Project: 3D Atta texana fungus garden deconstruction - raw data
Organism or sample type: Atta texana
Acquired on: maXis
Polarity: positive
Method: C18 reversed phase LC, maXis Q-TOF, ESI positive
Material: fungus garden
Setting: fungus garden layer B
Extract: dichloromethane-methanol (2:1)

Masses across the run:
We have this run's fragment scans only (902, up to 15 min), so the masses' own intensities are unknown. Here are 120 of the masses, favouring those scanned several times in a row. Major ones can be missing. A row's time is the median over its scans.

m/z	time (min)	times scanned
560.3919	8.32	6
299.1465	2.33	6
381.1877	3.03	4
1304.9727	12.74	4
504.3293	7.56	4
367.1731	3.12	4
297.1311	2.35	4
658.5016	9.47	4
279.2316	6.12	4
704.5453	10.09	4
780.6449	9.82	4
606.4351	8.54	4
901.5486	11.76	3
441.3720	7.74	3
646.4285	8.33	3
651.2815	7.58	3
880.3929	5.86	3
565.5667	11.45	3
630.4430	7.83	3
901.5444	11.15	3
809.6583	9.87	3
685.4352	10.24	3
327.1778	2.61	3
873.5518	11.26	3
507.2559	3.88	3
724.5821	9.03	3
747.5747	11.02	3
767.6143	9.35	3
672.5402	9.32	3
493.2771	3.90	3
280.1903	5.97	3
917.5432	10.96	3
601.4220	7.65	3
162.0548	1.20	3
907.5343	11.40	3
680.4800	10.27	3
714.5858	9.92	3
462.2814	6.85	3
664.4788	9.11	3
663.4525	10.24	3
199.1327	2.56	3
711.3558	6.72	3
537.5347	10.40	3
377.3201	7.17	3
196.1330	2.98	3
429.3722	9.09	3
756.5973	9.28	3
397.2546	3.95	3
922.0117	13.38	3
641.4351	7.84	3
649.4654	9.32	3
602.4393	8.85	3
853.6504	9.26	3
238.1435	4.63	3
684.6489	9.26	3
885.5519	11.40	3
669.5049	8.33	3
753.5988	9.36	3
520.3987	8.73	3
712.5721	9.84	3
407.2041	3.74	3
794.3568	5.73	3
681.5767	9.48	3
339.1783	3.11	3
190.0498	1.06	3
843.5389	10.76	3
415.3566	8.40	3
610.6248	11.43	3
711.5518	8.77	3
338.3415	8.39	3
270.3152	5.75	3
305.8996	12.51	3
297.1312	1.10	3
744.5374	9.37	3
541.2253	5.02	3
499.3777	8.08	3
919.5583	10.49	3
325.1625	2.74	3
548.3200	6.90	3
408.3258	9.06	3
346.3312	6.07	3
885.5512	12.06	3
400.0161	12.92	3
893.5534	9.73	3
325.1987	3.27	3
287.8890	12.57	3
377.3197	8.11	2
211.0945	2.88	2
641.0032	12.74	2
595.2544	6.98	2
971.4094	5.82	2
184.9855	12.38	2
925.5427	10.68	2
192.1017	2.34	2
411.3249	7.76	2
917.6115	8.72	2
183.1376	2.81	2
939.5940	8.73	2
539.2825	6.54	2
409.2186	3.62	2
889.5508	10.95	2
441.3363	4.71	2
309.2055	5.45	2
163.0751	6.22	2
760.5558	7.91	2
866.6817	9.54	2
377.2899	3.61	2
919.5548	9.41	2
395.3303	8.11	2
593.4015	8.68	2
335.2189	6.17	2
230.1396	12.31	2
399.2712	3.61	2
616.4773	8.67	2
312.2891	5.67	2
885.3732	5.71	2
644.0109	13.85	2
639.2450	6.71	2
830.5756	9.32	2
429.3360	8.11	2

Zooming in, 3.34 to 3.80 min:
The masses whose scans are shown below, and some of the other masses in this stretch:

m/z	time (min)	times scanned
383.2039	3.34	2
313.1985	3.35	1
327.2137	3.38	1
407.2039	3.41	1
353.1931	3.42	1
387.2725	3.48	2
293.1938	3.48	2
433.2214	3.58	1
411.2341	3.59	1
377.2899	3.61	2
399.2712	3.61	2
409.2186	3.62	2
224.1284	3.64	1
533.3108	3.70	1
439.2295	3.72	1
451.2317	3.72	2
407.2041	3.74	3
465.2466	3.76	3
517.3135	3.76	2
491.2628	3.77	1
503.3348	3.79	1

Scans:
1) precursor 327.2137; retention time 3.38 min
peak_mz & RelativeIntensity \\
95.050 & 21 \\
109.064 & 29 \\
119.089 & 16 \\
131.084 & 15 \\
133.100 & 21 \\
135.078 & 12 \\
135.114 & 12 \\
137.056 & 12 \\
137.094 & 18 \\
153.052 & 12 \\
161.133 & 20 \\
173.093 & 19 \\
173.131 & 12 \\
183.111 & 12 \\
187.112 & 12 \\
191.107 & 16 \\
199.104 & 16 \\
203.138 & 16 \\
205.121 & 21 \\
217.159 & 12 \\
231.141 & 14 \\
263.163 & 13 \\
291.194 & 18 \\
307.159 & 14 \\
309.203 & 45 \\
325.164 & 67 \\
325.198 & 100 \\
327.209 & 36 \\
Tentative composition C16H32NaO5+.

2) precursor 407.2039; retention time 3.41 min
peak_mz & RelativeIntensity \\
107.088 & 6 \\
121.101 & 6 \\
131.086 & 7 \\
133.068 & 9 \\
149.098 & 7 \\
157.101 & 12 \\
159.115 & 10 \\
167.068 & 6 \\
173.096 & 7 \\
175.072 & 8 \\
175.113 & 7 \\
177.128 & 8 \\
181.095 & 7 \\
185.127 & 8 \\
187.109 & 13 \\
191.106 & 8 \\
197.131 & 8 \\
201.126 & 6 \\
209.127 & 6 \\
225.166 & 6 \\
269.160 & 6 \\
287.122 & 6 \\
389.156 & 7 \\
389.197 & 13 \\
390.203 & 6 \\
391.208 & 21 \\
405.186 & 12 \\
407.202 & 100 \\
Tentative composition C20H32NaO7+.

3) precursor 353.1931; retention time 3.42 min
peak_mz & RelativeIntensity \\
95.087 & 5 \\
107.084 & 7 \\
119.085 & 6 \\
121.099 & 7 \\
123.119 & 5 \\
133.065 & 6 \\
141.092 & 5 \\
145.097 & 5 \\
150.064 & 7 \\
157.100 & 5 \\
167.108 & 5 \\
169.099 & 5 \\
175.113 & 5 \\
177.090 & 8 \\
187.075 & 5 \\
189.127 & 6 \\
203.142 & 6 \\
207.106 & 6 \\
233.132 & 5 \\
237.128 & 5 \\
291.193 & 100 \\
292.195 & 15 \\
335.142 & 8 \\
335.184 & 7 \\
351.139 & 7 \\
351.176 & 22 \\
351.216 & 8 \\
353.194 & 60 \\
Tentative composition C17H30NaO6+.
Assigned peaks:
m/z 353.194 precursor
m/z 335.184 C17H28NaO5+ (loss of H2O)
m/z 291.193 C16H28NaO3+ (loss of CH2O3)
m/z 203.142 C14H19O+
m/z 189.127 C13H17O+
m/z 187.075 C12H11O2+
m/z 177.090 C11H13O2+
m/z 175.113 C12H15O+
m/z 157.100 C12H13+
m/z 141.092 C8H13O2+
m/z 133.065 C9H9O+
m/z 119.085 C9H11+

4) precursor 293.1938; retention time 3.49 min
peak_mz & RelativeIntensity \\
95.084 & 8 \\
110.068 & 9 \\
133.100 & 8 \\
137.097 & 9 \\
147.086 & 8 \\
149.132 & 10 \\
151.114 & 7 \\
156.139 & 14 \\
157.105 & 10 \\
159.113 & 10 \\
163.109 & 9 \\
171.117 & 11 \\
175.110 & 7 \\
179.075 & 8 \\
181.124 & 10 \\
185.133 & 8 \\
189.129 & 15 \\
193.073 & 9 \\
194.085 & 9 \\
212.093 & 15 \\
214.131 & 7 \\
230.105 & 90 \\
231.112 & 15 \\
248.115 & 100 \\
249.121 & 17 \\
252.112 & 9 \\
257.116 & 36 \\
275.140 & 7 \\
Low-mass fragments fit 149.132 C11H17+, 137.097 C9H13O+.

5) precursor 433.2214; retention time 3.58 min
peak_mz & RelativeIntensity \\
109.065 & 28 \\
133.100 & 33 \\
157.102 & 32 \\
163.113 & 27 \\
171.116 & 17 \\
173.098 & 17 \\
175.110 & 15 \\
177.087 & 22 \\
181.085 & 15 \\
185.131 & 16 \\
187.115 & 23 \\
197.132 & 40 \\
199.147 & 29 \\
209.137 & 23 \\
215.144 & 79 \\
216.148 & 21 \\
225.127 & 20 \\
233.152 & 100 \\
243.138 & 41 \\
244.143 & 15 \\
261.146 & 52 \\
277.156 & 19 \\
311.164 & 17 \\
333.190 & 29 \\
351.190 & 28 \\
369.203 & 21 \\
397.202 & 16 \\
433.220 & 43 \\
The ion is C24H33O7+.

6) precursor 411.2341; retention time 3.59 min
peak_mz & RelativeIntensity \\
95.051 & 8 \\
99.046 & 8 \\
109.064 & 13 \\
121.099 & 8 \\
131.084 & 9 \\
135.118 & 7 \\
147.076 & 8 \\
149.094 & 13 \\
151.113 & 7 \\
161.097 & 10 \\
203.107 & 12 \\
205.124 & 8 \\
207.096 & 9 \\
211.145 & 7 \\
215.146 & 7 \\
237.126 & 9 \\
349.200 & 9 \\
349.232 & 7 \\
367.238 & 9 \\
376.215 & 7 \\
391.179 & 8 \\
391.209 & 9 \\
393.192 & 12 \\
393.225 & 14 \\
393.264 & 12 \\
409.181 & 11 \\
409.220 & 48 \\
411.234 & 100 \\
Low-mass fragments fit 147.076 C5H11N2O3+.

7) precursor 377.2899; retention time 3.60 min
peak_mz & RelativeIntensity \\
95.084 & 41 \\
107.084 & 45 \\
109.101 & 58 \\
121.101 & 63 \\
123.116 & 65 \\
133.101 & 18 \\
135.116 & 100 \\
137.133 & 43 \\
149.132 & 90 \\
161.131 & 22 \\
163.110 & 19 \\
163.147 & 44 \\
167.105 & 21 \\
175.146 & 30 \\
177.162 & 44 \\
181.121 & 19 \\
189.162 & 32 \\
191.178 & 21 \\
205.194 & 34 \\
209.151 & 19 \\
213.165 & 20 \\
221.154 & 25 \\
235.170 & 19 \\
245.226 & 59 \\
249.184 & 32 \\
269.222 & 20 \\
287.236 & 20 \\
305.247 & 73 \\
Tentative composition C20H41O6+. Another ion of the same compound would help confirm this.

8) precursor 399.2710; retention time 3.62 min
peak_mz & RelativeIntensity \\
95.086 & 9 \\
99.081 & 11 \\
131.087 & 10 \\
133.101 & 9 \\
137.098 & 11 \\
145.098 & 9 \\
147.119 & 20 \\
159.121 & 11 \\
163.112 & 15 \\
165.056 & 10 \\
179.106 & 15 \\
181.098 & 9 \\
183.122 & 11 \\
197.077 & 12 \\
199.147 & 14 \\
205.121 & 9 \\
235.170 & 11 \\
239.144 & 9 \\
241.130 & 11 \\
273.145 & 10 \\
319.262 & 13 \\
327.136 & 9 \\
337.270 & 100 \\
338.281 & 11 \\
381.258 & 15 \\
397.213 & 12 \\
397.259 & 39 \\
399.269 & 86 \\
Low-mass fragments fit 163.112 C11H15O+, 133.101 C10H13+, 95.086 C7H11+.

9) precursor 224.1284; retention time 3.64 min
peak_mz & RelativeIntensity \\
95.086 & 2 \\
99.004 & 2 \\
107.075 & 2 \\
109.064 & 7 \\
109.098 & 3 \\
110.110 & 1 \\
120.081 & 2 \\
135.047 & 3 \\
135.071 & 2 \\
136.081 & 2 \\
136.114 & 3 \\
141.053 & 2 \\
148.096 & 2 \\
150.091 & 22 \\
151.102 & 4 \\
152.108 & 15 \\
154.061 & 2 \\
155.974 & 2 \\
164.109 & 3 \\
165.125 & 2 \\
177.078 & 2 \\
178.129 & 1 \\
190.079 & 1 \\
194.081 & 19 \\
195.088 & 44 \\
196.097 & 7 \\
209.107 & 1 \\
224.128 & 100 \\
Tentative composition C12H18NO3+.
Assigned peaks:
m/z 224.128 precursor
m/z 196.097 C10H14NO3+ (loss of C2H4)
m/z 195.088 C10H13NO3+•
m/z 194.081 C10H12NO3+ (loss of C2H6)
m/z 152.108 C9H14NO+ (loss of C3H4O2)
m/z 150.091 C9H12NO+ (loss of C3H6O2)
m/z 148.096 C6H14NO3+ (loss of C6H4)
m/z 120.081 C8H10N+
m/z 109.064 C7H9O+
m/z 95.086 C7H11+

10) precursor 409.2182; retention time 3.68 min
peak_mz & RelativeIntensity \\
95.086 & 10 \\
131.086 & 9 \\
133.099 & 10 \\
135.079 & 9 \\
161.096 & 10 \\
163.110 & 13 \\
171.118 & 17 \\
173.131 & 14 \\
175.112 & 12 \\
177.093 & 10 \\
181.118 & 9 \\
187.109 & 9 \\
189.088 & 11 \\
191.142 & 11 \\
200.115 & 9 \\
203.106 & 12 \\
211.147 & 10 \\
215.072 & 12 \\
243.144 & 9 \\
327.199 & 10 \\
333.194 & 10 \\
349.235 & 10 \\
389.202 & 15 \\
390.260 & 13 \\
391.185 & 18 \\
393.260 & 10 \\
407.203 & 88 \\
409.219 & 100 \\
Tentative composition C20H34NaO7+. A better scan would help confirm this.

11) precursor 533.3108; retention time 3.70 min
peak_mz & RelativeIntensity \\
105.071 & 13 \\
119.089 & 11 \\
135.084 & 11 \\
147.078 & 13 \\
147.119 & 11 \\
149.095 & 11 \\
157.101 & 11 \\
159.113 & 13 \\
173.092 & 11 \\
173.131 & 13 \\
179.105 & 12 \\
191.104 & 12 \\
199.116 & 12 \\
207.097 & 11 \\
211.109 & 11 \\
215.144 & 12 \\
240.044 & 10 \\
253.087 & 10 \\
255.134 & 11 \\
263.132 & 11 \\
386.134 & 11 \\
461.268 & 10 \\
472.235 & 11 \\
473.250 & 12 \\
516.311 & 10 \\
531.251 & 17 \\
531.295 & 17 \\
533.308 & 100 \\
The ion is C30H45O8+. A better scan would help confirm this.

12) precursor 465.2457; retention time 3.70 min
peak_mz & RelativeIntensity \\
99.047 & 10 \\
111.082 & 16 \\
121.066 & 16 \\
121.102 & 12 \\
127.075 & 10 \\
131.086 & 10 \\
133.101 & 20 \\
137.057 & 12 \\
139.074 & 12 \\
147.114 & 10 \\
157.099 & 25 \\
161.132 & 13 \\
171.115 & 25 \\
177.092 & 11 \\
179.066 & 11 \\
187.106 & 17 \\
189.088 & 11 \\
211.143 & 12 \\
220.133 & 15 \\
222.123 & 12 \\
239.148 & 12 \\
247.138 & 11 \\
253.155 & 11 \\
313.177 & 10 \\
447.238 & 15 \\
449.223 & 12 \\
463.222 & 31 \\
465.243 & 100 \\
Tentative composition C23H38NaO8+.
Assigned peaks:
m/z 465.243 precursor
m/z 313.177 C18H26NaO3+
m/z 253.155 C16H22NaO+
m/z 239.148 C10H23O6+
m/z 189.088 C10H14NaO2+
m/z 177.092 C11H13O2+
m/z 161.132 C12H17+
m/z 139.074 C8H11O2+
m/z 137.057 C6H10NaO2+
m/z 133.101 C10H13+
m/z 127.075 C7H11O2+
m/z 121.102 C9H13+

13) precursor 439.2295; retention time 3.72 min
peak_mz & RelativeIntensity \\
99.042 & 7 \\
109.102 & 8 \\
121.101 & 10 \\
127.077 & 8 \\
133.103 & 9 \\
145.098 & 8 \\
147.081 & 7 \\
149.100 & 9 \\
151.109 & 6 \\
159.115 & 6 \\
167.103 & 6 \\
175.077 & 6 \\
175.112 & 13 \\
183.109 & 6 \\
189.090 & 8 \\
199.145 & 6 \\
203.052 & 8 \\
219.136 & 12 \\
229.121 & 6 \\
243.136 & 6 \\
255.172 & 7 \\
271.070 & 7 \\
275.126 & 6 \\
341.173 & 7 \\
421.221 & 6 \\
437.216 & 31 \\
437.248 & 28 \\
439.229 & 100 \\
Tentative composition C21H36NaO8+.

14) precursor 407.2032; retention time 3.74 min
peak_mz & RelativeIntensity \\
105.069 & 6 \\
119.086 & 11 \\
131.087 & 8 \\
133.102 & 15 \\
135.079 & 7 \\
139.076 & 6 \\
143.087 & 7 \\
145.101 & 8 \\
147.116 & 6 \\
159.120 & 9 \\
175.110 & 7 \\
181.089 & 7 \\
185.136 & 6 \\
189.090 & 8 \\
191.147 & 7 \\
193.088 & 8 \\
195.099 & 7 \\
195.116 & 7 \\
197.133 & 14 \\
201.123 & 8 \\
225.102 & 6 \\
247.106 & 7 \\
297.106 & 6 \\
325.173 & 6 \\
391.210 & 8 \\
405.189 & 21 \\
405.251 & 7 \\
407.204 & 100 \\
Tentative composition C20H32NaO7+.

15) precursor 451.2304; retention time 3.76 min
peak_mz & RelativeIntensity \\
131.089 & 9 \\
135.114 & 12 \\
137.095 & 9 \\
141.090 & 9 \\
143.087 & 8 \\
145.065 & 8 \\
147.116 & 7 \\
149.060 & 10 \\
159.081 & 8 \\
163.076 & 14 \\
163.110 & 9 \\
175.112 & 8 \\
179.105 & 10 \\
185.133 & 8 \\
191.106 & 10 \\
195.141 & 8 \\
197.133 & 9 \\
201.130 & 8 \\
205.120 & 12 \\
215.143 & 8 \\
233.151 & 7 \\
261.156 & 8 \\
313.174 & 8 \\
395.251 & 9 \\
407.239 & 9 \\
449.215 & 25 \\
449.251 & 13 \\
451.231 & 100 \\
The ion is C22H36NaO8+. A better scan would help confirm this.

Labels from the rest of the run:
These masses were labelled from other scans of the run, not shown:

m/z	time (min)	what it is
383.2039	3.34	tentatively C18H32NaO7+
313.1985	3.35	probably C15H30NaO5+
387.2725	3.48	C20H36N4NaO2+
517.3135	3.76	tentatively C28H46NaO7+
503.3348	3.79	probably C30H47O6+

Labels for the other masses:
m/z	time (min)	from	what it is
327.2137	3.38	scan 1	tentatively C16H32NaO5+
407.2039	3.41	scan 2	tentatively C20H32NaO7+
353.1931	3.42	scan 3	tentatively C17H30NaO6+
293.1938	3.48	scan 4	unassigned
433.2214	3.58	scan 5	probably C24H33O7+
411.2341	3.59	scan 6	unassigned
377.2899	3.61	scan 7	tentatively C20H41O6+
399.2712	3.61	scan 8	unassigned
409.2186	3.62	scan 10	tentatively C20H34NaO7+
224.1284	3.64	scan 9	tentatively C12H18NO3+
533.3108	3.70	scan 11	probably C30H45O8+
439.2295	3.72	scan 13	tentatively C21H36NaO8+
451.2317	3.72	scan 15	probably C22H36NaO8+
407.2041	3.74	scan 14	tentatively C20H32NaO7+
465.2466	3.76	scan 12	tentatively C23H38NaO8+
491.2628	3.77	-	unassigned